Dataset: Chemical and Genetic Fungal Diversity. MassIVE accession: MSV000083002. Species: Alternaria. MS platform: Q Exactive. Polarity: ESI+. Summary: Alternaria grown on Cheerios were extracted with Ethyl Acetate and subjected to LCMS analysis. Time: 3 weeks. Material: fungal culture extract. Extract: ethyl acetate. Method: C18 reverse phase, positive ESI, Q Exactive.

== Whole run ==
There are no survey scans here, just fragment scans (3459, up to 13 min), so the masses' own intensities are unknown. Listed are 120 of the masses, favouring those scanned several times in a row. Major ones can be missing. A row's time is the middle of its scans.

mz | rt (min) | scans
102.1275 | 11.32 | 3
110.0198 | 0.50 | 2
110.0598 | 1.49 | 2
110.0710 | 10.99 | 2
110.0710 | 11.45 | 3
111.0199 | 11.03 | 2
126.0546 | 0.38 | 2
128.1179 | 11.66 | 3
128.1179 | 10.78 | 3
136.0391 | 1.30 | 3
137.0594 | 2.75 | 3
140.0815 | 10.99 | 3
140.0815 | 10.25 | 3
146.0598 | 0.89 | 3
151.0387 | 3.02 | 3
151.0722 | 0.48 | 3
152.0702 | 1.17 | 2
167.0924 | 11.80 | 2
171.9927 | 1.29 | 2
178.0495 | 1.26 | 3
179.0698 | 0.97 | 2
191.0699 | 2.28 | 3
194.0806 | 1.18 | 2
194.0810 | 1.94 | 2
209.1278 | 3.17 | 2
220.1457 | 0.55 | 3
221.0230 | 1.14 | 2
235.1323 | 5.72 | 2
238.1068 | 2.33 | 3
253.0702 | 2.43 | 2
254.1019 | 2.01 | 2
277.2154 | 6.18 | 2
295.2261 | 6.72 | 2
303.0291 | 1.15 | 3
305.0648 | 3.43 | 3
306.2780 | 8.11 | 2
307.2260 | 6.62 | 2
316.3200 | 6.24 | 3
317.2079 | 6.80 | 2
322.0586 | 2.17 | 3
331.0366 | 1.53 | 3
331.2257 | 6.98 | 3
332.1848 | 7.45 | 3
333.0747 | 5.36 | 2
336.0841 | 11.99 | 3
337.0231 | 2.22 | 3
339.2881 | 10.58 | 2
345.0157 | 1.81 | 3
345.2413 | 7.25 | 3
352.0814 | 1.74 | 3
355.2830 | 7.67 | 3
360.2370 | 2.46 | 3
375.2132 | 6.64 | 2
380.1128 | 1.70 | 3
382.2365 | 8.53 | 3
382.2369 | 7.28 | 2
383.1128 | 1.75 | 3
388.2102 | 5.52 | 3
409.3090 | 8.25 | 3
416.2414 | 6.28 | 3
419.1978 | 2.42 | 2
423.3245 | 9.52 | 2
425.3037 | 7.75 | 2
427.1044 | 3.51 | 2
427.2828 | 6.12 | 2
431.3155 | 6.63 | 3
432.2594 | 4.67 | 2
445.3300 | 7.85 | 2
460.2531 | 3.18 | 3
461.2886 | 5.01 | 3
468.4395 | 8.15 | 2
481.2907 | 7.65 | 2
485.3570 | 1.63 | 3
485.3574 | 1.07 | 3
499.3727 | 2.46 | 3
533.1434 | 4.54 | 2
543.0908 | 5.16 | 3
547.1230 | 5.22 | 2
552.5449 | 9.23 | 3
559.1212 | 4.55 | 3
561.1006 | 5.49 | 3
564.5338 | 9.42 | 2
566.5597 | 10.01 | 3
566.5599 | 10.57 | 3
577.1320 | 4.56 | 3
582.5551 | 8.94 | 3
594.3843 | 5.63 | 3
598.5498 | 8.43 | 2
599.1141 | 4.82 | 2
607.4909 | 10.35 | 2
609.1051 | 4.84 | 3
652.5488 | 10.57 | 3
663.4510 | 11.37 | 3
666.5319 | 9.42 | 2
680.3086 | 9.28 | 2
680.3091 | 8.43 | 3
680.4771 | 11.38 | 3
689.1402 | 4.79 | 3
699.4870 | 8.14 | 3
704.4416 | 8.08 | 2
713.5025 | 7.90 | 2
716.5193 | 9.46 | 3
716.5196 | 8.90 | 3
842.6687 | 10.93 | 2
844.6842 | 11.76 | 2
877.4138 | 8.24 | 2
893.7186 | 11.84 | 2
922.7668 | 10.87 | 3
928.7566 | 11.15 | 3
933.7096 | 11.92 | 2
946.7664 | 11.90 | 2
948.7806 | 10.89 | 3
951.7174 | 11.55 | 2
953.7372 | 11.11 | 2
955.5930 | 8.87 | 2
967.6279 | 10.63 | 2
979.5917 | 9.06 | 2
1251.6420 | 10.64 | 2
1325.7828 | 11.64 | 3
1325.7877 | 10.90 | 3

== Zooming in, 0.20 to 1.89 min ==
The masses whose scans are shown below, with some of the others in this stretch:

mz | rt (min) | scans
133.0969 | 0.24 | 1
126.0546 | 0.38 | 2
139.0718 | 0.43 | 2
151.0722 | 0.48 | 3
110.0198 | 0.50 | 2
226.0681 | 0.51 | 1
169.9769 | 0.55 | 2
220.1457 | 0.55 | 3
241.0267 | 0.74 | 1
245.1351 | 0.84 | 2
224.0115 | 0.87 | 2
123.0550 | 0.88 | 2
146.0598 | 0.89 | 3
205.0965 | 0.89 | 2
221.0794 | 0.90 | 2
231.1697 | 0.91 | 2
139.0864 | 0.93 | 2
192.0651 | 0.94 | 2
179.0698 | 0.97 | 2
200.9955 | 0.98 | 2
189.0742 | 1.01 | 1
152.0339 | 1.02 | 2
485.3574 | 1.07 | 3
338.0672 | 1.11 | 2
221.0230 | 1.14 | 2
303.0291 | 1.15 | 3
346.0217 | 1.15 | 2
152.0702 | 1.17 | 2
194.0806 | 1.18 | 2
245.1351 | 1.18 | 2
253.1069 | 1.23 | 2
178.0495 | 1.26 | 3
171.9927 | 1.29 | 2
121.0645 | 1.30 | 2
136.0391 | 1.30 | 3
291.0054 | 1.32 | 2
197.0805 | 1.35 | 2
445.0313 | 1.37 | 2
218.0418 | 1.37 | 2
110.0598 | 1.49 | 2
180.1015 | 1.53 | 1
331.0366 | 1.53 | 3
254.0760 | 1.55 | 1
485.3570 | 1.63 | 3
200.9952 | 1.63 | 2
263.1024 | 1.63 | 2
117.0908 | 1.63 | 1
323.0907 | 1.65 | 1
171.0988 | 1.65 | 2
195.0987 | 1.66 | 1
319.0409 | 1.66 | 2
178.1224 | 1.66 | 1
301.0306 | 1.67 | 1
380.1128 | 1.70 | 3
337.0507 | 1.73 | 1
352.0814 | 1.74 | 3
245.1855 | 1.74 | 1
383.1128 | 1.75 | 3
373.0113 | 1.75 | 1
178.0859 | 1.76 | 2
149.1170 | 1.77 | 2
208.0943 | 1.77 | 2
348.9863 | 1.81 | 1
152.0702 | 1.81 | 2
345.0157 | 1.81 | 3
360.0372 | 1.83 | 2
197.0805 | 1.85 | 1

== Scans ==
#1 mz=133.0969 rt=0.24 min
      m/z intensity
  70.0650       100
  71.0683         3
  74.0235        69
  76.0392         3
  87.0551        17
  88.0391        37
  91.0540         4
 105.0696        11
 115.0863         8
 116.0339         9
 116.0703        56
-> Ion formula C5H13N2O2+; adduct and structure open. Likely class: Carboxylic acids and derivatives. This scan alone may not settle the call.
Fragment ions:
70.0650: C4H8N+ loss of CH5NO2
74.0235: C2H4NO2+ loss of C3H9N
87.0551: C3H7N2O+ loss of C2H6O
88.0391: C3H6NO2+ loss of C2H7N
115.0863: C5H11N2O+ loss of H2O
116.0703: C5H10NO2+ loss of NH3

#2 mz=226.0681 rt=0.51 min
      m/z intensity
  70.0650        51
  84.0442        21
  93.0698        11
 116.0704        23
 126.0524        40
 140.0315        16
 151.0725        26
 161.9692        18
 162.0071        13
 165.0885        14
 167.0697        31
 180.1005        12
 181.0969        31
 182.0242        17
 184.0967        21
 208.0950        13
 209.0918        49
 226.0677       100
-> Best ion formula, uncertain: C8H13NNaO5+. Another ion of the same compound would help confirm this.

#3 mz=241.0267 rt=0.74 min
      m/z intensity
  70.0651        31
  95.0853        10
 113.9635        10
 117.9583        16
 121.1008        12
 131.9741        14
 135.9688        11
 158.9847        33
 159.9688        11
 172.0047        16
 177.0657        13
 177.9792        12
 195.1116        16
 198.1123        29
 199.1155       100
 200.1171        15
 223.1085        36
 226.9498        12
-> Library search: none. No confident formula.

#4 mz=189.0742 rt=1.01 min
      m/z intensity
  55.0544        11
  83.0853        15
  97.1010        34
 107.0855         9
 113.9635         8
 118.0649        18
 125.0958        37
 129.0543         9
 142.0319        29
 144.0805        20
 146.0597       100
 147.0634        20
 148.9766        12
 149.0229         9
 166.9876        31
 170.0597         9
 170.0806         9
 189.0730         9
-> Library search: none. No confident formula. Fragments with one fitting formula: 129.0543 C6H9O3+, 83.0853 C6H11+, 55.0544 C4H7+.

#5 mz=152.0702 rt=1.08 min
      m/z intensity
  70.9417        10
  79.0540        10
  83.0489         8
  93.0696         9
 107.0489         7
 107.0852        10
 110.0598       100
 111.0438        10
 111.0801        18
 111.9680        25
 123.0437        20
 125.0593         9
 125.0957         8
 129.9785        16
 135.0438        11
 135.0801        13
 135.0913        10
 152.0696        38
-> C8H10NO2+; most likely C8H9NO2 as [M+H]+. No structure assigned.
Fragment ions:
79.0540: C6H7+ loss of C2H3NO2
83.0489: C5H7O+ loss of C3H3NO
93.0696: C7H9+ loss of CHNO2
107.0489: C7H7O+ loss of CH3NO
110.0598: C6H8NO+ loss of C2H2O
111.0438: C6H7O2+ loss of C2H3N
123.0437: C7H7O2+ loss of CH3N
125.0593: C7H9O2+ loss of HCN
135.0438: C8H7O2+ loss of NH3
152.0696: C8H10NO2+ (precursor)
Chance of each structure for C8H9NO2 [M+H]+:
Acetaminophen, CC(=O)Nc1ccc(O)cc1 (7%)
3-Acetamidophenol, CC(=O)Nc1cccc(O)c1 (7%)
N-(6-oxocyclohexa-1,4-dien-1-yl)acetamide, CC(=O)NC1=CCC=CC1=O (3%)
other (83%)

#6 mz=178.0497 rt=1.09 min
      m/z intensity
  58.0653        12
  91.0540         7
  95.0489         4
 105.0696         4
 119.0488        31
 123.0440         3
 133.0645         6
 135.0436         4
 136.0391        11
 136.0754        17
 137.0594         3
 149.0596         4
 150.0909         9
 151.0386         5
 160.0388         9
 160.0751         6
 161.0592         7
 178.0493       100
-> C9H8NO3+; most likely C9H7NO3 as [M+H]+. No structure assigned. This scan alone may not settle the call.
Fragment ions:
91.0540: C7H7+ loss of C2HNO3
95.0489: C6H7O+ loss of C3HNO2
119.0488: C8H7O+ loss of CHNO2
123.0440: C7H7O2+ loss of C2HNO
135.0436: C8H7O2+ loss of HNCO
136.0391: C7H6NO2+ loss of C2H2O
151.0386: C8H7O3+ loss of HCN
160.0388: C9H6NO2+ loss of H2O
178.0493: C9H8NO3+ (precursor)

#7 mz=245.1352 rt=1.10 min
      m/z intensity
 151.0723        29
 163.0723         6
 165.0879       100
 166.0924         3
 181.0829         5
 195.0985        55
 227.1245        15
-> C8H17N6O3+; most likely C8H16N6O3 as [M+H]+. No structure assigned.
Fragment ions:
163.0723: C6H7N6+
165.0879: C6H9N6+
181.0829: C6H9N6O+
195.0985: C7H11N6O+
227.1245: C8H15N6O2+ loss of H2O

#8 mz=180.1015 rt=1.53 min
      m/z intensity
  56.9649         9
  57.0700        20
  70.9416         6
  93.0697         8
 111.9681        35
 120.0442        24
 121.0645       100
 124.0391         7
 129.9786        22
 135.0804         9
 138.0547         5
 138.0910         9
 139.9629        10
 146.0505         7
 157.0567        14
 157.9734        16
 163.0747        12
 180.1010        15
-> C10H14NO2+; most likely C10H13NO2 as [M+H]+. No structure assigned.
Fragment ions:
57.0700: C4H9+ loss of C6H5NO2
93.0697: C7H9+ loss of C3H5NO2
120.0442: C7H6NO+ loss of C3H8O
121.0645: C8H9O+ loss of C2H5NO
124.0391: C6H6NO2+ loss of C4H8
135.0804: C9H11O+ loss of CH3NO
138.0547: C7H8NO2+ loss of C3H6
138.0910: C8H12NO+ loss of C2H2O
163.0747: C10H11O2+ loss of NH3
180.1010: C10H14NO2+ (precursor)

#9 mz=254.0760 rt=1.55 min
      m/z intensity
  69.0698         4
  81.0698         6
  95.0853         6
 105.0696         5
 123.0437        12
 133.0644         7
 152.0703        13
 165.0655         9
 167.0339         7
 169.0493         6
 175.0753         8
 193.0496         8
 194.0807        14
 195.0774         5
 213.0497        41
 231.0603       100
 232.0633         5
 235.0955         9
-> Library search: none. No confident formula. Fragments with one fitting formula: 169.0493 C8H9O4+, 152.0703 C8H10NO2+, 123.0437 C7H7O2+.

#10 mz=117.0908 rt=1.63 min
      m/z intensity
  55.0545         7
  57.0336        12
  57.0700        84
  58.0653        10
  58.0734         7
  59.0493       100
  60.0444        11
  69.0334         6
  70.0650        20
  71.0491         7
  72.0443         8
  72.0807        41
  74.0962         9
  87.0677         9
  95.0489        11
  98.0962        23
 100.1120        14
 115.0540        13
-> Possibly a dimer of the ion at 59.0493. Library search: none. No confident formula. Losses from the precursor: C2H4O2 to 57.0700. Fragments with one fitting formula: 72.0807 C4H10N+, 72.0443 C3H6NO+, 71.0491 C4H7O+, 70.0650 C4H8N+, 60.0444 C2H6NO+, 59.0493 C3H7O+, 58.0653 C3H8N+, 57.0700 C4H9+, 57.0336 C3H5O+, 55.0545 C4H7+.

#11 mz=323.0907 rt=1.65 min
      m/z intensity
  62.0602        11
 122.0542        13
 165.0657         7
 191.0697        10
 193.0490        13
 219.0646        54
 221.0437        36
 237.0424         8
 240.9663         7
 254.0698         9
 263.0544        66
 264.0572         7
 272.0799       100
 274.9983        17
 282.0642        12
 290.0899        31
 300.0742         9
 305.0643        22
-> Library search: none. No confident formula. Fragments with one fitting formula: 62.0602 C2H8NO+.

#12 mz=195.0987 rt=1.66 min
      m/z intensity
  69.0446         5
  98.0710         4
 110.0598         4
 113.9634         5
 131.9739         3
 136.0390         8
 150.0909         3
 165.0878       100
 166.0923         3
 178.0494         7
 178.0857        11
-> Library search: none. No confident formula. Losses from the precursor: CH2O to 165.0878.

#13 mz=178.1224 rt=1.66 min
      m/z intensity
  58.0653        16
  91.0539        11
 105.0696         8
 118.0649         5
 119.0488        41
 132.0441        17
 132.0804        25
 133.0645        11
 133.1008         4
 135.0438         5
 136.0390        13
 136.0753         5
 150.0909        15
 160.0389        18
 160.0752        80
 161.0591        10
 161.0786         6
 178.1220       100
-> Best ion formula, uncertain: C11H16NO+.

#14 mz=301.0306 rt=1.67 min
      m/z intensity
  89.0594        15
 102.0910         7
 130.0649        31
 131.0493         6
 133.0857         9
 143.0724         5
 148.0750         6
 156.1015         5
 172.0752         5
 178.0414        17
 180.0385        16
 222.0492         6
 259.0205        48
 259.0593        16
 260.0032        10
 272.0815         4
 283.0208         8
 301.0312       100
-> C13H10NaO7+; most likely C13H10O7 as [M+Na]+. No structure assigned.

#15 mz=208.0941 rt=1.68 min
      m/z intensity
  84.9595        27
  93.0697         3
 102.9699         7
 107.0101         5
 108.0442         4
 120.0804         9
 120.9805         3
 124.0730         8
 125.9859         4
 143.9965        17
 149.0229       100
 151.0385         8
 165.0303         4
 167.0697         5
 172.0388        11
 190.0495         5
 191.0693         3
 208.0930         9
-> Best ion formula, uncertain: C9H15NNaO3+. Another ion of the same compound would help confirm this. Much of the strong signal is not assigned to this ion.

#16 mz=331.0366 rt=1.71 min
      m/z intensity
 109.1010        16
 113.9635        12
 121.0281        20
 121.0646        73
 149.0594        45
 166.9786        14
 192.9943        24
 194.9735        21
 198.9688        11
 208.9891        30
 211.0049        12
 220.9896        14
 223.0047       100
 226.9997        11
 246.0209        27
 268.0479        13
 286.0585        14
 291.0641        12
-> Reads as metal adduct ion.

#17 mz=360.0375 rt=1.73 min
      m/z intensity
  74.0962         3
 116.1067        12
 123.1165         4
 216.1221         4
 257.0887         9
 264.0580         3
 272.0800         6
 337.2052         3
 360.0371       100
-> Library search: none. No confident formula. Fragments with one fitting formula: 123.1165 C9H15+, 116.1067 C6H14NO+, 74.0962 C4H12N+.

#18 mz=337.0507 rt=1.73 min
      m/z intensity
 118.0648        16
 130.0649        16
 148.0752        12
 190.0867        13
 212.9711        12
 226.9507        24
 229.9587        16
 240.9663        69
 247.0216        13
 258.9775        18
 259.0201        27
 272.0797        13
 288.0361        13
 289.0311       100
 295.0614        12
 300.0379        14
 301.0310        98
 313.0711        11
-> Reads as metal adduct ion.

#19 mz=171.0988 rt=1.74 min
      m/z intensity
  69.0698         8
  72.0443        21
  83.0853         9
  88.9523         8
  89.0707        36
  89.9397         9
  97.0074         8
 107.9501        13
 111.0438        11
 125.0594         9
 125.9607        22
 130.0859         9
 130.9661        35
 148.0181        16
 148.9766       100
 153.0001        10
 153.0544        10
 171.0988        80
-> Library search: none. No confident formula. Fragments with one fitting formula: 130.0859 C6H12NO2+, 125.0594 C7H9O2+, 111.0438 C6H7O2+.

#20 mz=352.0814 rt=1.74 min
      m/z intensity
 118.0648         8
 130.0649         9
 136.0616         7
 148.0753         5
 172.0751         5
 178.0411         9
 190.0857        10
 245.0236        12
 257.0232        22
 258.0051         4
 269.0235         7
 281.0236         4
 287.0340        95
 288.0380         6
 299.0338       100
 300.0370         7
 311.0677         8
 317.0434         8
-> Tentatively CC(=O)Nc1ccc(C(O)C(CO)NC(=O)C(Cl)Cl)cc1 (C13H16Cl2N2O4, [M+NH4]+). Likely class: Benzene and substituted derivatives.
Fragment ions:
118.0648: C8H8N+
130.0649: C9H8N+
148.0753: C9H10NO+
172.0751: C11H10NO+
178.0411: C10H9ClN+
190.0857: C11H12NO2+
245.0236: C10H11Cl2N2O+ loss of C3H9NO3
257.0232: C11H11Cl2N2O+
269.0235: C12H11Cl2N2O+
281.0236: C13H11Cl2N2O+
287.0340: C12H13Cl2N2O2+
299.0338: C13H13Cl2N2O2+ loss of 2 H2O + NH3
Chance of each structure for C13H16Cl2N2O4 [M+NH4]+:
CC(=O)Nc1ccc(C(O)C(CO)NC(=O)C(Cl)Cl)cc1 (67%)
CC(=O)Nc1cccc(C(O)C(CO)NC(=O)C(Cl)Cl)c1 (in silico) (3%)
other (30%)

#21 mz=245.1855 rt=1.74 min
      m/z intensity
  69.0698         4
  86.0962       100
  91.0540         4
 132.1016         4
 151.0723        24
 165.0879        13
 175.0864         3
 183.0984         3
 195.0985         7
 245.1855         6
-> C12H25N2O3+; most likely C12H24N2O3 as [M+H]+. No structure assigned. Likely class: Carboxylic acids and derivatives.
Fragment ions:
69.0698: C5H9+ loss of C7H16N2O3
86.0962: C5H12N+ loss of C7H13NO3
91.0540: C7H7+
245.1855: C12H25N2O3+ (precursor)
Chance of each structure for C12H24N2O3 [M+H]+:
Isoleucylisoleucine, CCC(C)C(N)C(=O)NC(C(=O)O)C(C)CC (9%)
H-Leu-Ile-OH, CCC(C)C(NC(=O)C(N)CC(C)C)C(=O)O (8%)
Leucylleucine, CC(C)CC(N)C(=O)NC(CC(C)C)C(=O)O (7%)
H-Ile-Leu-OH, CCC(C)C(N)C(=O)NC(CC(C)C)C(=O)O (5%)
other (71%)

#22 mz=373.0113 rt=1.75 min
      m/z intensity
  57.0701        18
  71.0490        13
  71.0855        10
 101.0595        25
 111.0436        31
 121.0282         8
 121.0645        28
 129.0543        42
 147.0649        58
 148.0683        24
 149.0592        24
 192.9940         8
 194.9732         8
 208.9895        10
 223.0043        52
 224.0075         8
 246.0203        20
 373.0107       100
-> Appears at about the same time as scan 20, and together they fit one molecule, C13H16Cl2N2O4, as [M+NH4]+ there and [M+K]+ here. That would make the ion C13H16Cl2KN2O4+.
Fragment ions:
57.0701: C4H9+
71.0490: C4H7O+
71.0855: C5H11+
101.0595: C5H9O2+
111.0436: C6H7O2+
121.0282: C7H5O2+
121.0645: C8H9O+
129.0543: C6H9O3+
147.0649: C6H11O4+
149.0592: C9H9O2+
192.9940: C6H12Cl2K+ loss of C7H4N2O4
194.9732: C5H10Cl2KO+ loss of C8H6N2O3
208.9895: C6H12Cl2KO+ loss of C7H4N2O3
373.0107: C13H16Cl2KN2O4+ (precursor)

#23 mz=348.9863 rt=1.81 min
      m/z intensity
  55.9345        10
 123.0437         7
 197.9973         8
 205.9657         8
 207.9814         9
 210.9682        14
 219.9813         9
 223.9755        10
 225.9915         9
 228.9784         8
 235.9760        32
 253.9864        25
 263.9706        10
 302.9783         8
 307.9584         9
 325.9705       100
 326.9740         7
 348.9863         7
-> Reads as inorganic or metal-containing ion.

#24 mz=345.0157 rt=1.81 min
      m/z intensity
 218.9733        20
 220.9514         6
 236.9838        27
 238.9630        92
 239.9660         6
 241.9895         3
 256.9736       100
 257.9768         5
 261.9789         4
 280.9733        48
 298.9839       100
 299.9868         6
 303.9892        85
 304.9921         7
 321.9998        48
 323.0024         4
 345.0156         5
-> Reads as inorganic or metal-containing ion.

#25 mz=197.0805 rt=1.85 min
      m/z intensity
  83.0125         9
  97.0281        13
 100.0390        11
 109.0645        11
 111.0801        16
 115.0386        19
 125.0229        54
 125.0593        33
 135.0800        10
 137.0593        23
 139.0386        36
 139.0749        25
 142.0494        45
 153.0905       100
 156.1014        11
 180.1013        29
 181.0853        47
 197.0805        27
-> Ion formula C10H13O4+; adduct and structure open.
Fragment ions:
83.0125: C4H3O2+ loss of C6H10O2
97.0281: C5H5O2+ loss of C5H8O2
109.0645: C7H9O+ loss of C3H4O3
111.0801: C7H11O+ loss of C3H2O3
115.0386: C5H7O3+ loss of C5H6O
125.0229: C6H5O3+ loss of C4H8O
125.0593: C7H9O2+ loss of C3H4O2
135.0800: C9H11O+ loss of CH2O3
137.0593: C8H9O2+ loss of C2H4O2
139.0386: C7H7O3+ loss of C3H6O
139.0749: C8H11O2+ loss of C2H2O2
153.0905: C9H13O2+ loss of CO2
197.0805: C10H13O4+ (precursor)

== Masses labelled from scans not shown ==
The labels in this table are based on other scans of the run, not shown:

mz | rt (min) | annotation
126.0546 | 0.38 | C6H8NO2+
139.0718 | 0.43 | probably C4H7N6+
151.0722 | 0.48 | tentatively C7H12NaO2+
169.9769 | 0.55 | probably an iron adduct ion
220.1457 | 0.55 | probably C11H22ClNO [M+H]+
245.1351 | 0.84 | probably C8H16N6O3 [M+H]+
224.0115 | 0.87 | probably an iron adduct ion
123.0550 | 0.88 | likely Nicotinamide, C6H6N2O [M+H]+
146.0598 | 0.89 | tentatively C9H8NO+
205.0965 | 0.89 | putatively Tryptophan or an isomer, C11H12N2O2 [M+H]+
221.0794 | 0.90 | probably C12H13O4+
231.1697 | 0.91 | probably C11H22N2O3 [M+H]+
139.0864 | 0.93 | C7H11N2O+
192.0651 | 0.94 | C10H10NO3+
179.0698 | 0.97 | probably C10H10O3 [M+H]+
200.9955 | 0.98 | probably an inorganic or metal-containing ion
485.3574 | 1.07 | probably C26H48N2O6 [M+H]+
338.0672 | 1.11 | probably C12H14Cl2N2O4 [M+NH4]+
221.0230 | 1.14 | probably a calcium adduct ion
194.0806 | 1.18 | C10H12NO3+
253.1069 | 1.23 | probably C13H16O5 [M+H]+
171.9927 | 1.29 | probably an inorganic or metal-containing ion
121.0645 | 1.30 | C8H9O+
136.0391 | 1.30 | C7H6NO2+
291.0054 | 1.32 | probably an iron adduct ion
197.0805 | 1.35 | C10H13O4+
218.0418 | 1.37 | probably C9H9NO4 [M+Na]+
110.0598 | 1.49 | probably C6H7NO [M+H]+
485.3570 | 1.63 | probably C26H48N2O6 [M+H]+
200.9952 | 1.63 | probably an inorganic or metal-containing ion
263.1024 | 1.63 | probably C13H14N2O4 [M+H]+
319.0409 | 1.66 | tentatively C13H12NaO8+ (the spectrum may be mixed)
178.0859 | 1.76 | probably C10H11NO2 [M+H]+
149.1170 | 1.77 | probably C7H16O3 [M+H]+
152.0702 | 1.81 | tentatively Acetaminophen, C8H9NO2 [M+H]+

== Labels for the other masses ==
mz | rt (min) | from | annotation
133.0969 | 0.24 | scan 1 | probably C5H13N2O2+
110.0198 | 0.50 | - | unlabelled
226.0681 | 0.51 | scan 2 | tentatively C8H13NNaO5+
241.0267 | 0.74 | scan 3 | unlabelled
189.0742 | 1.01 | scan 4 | unlabelled
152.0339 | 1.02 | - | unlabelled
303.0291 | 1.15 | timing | probably [M+H-H2O]+ of the molecule that gives 338.0672 (C12H14Cl2N2O4)
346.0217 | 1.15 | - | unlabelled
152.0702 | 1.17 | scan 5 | probably C8H9NO2 [M+H]+
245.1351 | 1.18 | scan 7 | probably C8H16N6O3 [M+H]+
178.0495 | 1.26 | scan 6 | probably C9H7NO3 [M+H]+
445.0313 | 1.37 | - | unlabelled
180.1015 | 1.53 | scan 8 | probably C10H13NO2 [M+H]+
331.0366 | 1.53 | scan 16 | probably a metal adduct ion
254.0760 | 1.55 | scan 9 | unlabelled
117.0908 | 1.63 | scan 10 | unlabelled
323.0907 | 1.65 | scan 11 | unlabelled
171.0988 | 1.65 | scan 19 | unlabelled
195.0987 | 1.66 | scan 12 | unlabelled
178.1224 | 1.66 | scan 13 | tentatively C11H16NO+
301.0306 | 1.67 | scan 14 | probably C13H10O7 [M+Na]+
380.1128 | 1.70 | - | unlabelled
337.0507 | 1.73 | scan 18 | probably a metal adduct ion
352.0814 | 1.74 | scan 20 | tentatively CC(=O)Nc1ccc(C(O)C(CO)NC(=O)C(Cl)Cl)cc1, C13H16Cl2N2O4 [M+NH4]+
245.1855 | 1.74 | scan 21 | probably C12H24N2O3 [M+H]+
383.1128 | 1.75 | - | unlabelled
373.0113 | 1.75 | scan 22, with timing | probably [M+K]+ of the molecule that gives 352.0814 (tentatively CC(=O)Nc1ccc(C(O)C(CO)NC(=O)C(Cl)Cl)cc1)
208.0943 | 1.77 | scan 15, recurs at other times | tentatively C9H15NNaO3+ (the spectrum may be mixed) (perhaps background, or a peak's tail)
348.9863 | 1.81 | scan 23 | probably an inorganic or metal-containing ion
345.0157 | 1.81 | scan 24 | probably an inorganic or metal-containing ion
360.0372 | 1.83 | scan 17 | unlabelled
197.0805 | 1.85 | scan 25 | C10H13O4+

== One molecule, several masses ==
- At 1.11 min, 2 masses probably come from one molecule, C12H14Cl2N2O4: 338.0672 [M+NH4]+ and 303.0291 [M+H-H2O]+.
- At 1.74 min, 2 masses probably come from one molecule, tentatively CC(=O)Nc1ccc(C(O)C(CO)NC(=O)C(Cl)Cl)cc1 (C13H16Cl2N2O4): 352.0814 [M+NH4]+ and 373.0113 [M+K]+.